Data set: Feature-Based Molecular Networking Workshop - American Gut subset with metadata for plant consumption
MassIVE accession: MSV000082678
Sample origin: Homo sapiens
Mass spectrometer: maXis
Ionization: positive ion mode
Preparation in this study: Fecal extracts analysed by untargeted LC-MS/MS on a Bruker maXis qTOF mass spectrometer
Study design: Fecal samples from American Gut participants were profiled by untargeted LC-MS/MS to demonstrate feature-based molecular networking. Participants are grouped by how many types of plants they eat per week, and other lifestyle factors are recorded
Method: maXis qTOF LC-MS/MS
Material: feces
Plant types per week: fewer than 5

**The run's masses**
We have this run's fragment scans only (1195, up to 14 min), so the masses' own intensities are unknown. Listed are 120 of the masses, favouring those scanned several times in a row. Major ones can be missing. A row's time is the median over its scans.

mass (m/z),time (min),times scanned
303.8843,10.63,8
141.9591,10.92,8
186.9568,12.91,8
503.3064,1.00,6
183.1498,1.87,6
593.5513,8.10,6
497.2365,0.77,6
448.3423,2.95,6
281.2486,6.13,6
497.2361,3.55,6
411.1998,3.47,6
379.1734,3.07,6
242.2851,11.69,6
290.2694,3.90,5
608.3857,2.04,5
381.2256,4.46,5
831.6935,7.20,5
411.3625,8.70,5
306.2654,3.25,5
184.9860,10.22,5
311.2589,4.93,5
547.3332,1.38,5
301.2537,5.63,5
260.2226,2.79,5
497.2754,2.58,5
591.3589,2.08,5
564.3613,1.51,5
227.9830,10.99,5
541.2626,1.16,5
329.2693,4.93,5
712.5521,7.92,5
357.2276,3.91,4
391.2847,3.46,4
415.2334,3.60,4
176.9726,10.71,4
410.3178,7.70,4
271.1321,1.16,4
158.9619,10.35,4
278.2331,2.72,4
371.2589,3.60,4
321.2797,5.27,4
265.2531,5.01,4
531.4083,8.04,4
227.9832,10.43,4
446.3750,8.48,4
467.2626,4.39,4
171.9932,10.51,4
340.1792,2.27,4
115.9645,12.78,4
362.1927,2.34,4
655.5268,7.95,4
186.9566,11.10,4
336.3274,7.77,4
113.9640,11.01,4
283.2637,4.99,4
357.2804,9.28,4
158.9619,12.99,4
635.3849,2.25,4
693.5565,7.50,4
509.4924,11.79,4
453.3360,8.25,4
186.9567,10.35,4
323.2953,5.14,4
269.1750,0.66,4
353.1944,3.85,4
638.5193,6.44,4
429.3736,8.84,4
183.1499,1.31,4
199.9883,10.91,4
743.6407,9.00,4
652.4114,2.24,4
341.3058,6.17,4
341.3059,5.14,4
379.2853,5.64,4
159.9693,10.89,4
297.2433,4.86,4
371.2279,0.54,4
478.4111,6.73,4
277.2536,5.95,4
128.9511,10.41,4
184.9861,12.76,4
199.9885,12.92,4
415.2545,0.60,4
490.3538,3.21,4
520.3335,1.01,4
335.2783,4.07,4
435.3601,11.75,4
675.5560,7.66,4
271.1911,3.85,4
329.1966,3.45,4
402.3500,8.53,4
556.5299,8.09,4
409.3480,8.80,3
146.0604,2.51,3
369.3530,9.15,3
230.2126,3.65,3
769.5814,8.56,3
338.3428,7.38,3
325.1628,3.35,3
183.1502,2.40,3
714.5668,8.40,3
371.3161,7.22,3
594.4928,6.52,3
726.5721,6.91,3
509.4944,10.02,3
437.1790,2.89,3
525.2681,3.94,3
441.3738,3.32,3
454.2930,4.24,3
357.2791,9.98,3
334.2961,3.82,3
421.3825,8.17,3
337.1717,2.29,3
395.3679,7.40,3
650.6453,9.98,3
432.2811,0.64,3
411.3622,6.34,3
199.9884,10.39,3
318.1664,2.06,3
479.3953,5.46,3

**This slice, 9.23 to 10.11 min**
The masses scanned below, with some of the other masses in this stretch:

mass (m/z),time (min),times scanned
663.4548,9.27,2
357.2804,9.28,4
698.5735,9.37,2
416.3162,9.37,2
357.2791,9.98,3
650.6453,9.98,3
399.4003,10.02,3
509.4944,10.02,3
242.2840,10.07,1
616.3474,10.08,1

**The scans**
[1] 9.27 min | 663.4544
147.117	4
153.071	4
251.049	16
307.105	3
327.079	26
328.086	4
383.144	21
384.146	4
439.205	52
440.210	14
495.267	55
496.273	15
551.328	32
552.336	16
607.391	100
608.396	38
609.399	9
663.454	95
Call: [M+H]+, C42H63O4P, CC(C)(C)c1ccc(OP(=O)(Oc2ccc(C(C)(C)C)cc2C(C)(C)C)Oc2ccc(C(C)(C)C)cc2C(C)(C)C)c(C(C)(C)C)c1, Tris(2,4-di-tert-butylphenyl)phosphate [level 2].
Assigned peaks: 663.454: precursor; 607.391: C38H56O4P+ (loss of C4H8); 552.336: C34H49O4P+•; 551.328: C34H48O4P+; 495.267: C30H40O4P+; 439.205: C26H32O4P+; 383.144: C22H24O4P+

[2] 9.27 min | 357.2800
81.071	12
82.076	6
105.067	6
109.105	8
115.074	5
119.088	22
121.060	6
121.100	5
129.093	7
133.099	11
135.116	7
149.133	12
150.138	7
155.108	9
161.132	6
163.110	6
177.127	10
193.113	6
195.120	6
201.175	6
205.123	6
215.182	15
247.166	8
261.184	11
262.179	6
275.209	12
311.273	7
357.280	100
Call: Tentative composition C24H37O2+.

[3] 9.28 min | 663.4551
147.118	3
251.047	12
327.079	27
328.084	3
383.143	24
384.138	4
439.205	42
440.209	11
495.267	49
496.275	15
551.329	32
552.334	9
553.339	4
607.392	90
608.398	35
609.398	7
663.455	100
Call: [M+H]+, C42H63O4P, CC(C)(C)c1ccc(OP(=O)(Oc2ccc(C(C)(C)C)cc2C(C)(C)C)Oc2ccc(C(C)(C)C)cc2C(C)(C)C)c(C(C)(C)C)c1, Tris(2,4-di-tert-butylphenyl)phosphate [level 2]. (Organic phosphoric acids and derivatives).
Assigned peaks: 663.455: precursor; 607.392: C38H56O4P+ (loss of C4H8); 551.329: C34H48O4P+; 496.275: C30H41O4P+•; 495.267: C30H40O4P+; 439.205: C26H32O4P+; 383.143: C22H24O4P+

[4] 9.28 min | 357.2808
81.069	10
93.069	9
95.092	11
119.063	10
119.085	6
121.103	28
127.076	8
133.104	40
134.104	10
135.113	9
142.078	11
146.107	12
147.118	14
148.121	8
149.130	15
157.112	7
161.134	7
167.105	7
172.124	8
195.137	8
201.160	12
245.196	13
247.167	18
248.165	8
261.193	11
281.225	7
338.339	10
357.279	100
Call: Composition C24H37O2+; not identified further. A better scan would help confirm this.

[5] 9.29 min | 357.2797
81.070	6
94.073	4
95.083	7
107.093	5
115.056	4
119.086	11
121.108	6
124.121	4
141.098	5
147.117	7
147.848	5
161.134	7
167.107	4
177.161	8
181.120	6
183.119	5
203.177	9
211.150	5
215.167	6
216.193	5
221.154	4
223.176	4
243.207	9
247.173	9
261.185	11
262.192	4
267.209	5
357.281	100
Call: Composition C24H37O2+; not identified further.

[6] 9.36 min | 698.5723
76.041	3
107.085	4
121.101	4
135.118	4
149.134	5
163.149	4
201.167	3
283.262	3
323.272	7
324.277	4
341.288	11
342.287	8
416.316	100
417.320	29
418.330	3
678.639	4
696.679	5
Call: Tentatively CCCCCCCCC=CCCCCCCCC(=O)OC1CCC2(C)C(CCC3C2CCC2(C)C(C(C)CCC(=O)NCC(=O)O)CCC32)C1 or a related isomer (C44H75NO5, [M+H]+). Confidence 0.62. Class: Steroids and steroid derivatives.
Assigned peaks: 416.316: C26H42NO3+; 323.272: C24H35+; 163.149: C12H19+; 149.134: C11H17+; 135.118: C10H15+; 107.085: C8H11+

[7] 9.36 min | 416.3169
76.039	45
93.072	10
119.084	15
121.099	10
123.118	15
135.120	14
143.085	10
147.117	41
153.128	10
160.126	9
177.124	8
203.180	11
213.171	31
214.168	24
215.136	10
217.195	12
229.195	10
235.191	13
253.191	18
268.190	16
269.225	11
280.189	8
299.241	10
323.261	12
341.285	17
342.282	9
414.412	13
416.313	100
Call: Neutral losses: C2H5NO2 to 341.285. Small ions: 147.117 C11H15+, 123.118 C9H15+, 76.039 C2H6NO2+. Formula: undetermined. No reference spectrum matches.

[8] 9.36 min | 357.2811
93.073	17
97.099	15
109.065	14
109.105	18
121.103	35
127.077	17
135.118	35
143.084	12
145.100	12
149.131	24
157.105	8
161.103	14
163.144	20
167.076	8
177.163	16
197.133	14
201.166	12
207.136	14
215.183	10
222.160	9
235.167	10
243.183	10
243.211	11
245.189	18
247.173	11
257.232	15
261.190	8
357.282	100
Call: Tentative composition C24H37O2+. A better scan would help confirm this. Some main peaks are unassigned, so the spectrum may be mixed.

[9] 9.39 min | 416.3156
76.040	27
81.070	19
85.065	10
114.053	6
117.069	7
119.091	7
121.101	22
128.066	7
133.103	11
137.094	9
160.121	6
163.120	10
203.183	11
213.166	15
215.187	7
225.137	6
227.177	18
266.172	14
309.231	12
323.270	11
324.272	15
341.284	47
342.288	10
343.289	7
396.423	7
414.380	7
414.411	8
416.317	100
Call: Tentatively Glycolithocholic acid, CC(CCC(=O)NCC(=O)O)C1CCC2C3CCC4CC(O)CCC4(C)C3CCC12C or a related isomer (C26H43NO4, [M+H-H2O]+). Confidence 0.56. Class: Steroids and steroid derivatives.
Assigned peaks: 416.317: precursor; 341.284: C24H37O+ (loss of C2H5NO2); 309.231: C18H31NO3+•; 225.137: C12H19NO3+•; 133.103: C10H13+; 121.101: C9H13+; 117.069: C9H9+; 85.065: C5H9O+; 81.070: C6H9+; 76.040: C2H6NO2+
Ranked candidates for C26H43NO4 [M+H-H2O]+: Glycolithocholic acid, CC(CCC(=O)NCC(=O)O)C1CCC2C3CCC4CC(O)CCC4(C)C3CCC12C (0.26); none of these (0.74)

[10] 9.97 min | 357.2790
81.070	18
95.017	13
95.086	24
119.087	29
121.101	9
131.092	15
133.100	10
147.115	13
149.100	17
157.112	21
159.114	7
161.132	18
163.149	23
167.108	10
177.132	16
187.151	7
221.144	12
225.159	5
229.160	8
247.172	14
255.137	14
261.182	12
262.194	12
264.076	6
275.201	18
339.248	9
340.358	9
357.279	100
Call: Composition C24H37O2+; not identified further.

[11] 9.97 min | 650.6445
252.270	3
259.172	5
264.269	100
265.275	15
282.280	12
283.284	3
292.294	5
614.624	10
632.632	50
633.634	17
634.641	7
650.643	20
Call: Lipid: Cer 18:1;O2/24:0 (C42H83NO3, [M+H]+).
Assigned peaks: 650.643: precursor; 632.632: C42H82NO2+ (loss of H2O); 614.624: C42H80NO+ (loss of 2 H2O); 282.280: C18H36NO+; 264.269: C18H34N+

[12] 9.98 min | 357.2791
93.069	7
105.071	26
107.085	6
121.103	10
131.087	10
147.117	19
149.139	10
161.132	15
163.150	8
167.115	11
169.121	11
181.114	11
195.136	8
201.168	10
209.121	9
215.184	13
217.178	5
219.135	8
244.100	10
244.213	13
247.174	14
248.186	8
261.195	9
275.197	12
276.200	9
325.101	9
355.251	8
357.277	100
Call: Small ions: 149.139 C5H17N4O+, 147.117 C11H15+. Formula: undetermined. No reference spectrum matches.

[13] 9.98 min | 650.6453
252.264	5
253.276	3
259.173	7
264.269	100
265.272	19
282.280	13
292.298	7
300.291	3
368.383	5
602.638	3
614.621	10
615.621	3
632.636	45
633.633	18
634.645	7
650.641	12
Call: [M+H]+ of Cer 18:1;O2/24:0, C42H83NO3 (rule-based lipid annotation).
Assigned peaks: 650.641: precursor; 632.636: C42H82NO2+ (loss of H2O); 614.621: C42H80NO+ (loss of 2 H2O); 282.280: C18H36NO+; 264.269: C18H34N+

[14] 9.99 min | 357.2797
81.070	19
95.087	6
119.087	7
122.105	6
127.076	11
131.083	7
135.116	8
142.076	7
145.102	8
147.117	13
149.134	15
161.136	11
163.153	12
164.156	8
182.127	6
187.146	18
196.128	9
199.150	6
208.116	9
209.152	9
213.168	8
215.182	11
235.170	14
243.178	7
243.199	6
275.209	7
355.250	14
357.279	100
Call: Composition C24H37O2+; not identified further.

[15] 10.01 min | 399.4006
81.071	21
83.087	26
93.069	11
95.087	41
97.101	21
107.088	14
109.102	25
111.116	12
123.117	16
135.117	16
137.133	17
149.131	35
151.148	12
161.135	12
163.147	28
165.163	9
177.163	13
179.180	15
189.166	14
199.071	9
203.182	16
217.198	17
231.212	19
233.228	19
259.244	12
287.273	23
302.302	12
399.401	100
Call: Composition C29H51+; not identified further. A better scan would help confirm this. Confidence 0.91.
Assigned peaks: 399.401: precursor; 287.273: C21H35+; 259.244: C19H31+; 233.228: C17H29+; 231.212: C17H27+; 189.166: C14H21+; 179.180: C13H23+; 177.163: C13H21+; 165.163: C12H21+; 163.147: C12H19+; 151.148: C11H19+; 137.133: C10H17+; 135.117: C10H15+; 123.117: C9H15+; 111.116: C8H15+; 109.102: C8H13+; 97.101: C7H13+; 93.069: C7H9+; 83.087: C6H11+; 81.071: C6H9+

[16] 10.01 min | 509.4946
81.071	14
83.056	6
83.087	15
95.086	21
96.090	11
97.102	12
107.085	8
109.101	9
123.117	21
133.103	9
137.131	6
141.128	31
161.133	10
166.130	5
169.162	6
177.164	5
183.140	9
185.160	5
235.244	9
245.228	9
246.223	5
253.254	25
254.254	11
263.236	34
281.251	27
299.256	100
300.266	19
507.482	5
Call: Small ions: 161.133 C12H17+, 123.117 C9H15+, 97.102 C7H13+, 95.086 C7H11+, 83.087 C6H11+, 81.071 C6H9+. Formula: undetermined. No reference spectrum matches.

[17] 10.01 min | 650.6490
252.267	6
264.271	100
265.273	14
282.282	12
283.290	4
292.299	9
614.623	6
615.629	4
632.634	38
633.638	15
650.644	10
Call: The fragments point to ceramide: Cer 18:1;O2/24:0, C42H83NO3, [M+H]+. Double-bond positions are not determined.
Assigned peaks: 650.644: precursor; 632.634: C42H82NO2+ (loss of H2O); 614.623: C42H80NO+ (loss of 2 H2O); 292.299: C20H38N+; 282.282: C18H36NO+; 264.271: C18H34N+

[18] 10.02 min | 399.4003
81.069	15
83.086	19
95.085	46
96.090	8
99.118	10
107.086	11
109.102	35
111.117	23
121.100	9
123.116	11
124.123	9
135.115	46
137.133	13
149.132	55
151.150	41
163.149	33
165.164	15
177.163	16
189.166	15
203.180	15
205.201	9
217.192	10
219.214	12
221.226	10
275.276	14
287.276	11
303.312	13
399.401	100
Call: Composition C29H51+; not identified further. Confidence 0.92. Class: Steroids and steroid derivatives.
Assigned peaks: 399.401: precursor; 287.276: C21H35+; 221.226: C16H29+; 203.180: C15H23+; 189.166: C14H21+; 177.163: C13H21+; 165.164: C12H21+; 163.149: C12H19+; 149.132: C11H17+; 137.133: C10H17+; 123.116: C9H15+; 111.117: C8H15+; 109.102: C8H13+; 107.086: C8H11+; 99.118: C7H15+; 95.085: C7H11+; 83.086: C6H11+

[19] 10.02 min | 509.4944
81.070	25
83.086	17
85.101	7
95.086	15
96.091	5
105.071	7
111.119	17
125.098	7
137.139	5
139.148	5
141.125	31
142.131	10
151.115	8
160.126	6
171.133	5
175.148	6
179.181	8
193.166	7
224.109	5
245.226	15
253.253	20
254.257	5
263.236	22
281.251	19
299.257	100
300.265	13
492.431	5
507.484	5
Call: Small ions: 105.071 C8H9+, 95.086 C7H11+, 85.101 C6H13+, 83.086 C6H11+, 81.070 C6H9+. Formula: undetermined. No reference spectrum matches.

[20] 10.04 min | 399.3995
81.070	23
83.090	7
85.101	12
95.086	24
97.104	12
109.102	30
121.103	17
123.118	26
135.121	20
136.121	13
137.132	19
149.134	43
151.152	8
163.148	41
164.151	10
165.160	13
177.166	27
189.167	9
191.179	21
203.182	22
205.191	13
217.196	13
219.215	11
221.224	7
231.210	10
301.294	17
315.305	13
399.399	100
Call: Composition C29H51+; not identified further. A better scan would help confirm this.

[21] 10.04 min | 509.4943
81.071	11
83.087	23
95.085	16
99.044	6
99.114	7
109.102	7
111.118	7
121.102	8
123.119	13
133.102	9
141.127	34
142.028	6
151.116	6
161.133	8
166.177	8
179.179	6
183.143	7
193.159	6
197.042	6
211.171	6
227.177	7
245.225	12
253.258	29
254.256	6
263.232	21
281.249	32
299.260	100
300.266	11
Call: Ranked ion formulas (unconfirmed): C33H65O3+ 0.63. Top candidate: [M+H]+ of C33H64O3. Under C33H65O3+: fragments: 299.260 C18H35O3+, 281.249 C18H33O2+, 245.225 C18H29+, 211.171 C13H23O2+, 193.159 C13H21O+, 179.179 C13H23+, 161.133 C12H17+, 141.127 C9H17O+, 133.102 C10H13+, 121.102 C9H13+, 111.118 C8H15+, 109.102 C8H13+, 99.044 C5H7O2+, 95.085 C7H11+, 81.071 C6H9+. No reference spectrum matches.

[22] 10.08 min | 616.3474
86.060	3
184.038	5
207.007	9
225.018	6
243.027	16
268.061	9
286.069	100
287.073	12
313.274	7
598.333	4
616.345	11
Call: Likely formula C27H54NO12P ([M+H]+, ion C27H55NO12P+). Confidence 0.80. Class: Glycerophospholipids.
Assigned peaks: 616.345: precursor; 313.274: C19H37O3+; 286.069: C8H17NO8P+; 243.027: C6H12O8P+; 184.038: C4H11NO5P+

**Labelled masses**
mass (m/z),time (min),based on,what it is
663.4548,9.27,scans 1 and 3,"putatively Tris(2,4-di-tert-butylphenyl)phosphate, C42H63O4P [M+H]+, usually a lab contaminant"
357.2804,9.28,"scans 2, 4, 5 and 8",tentatively C24H37O2+
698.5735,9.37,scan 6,"tentatively CCCCCCCCC=CCCCCCCCC(=O)OC1CCC2(C)C(CCC3C2CCC2(C)C(C(C)CCC(=O)NCC(=O)O)CCC32)C1 or an isomer, C44H75NO5 [M+H]+"
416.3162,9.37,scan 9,"tentatively Glycolithocholic acid or an isomer, C26H43NO4 [M+H-H2O]+"
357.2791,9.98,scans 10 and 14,probably C24H37O2+
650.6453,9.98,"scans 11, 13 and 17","Cer 18:1;O2/24:0, C42H83NO3 [M+H]+"
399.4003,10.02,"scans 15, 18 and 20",probably C29H51+
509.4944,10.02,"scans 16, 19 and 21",unassigned
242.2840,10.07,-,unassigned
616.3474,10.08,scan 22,probably C27H54NO12P [M+H]+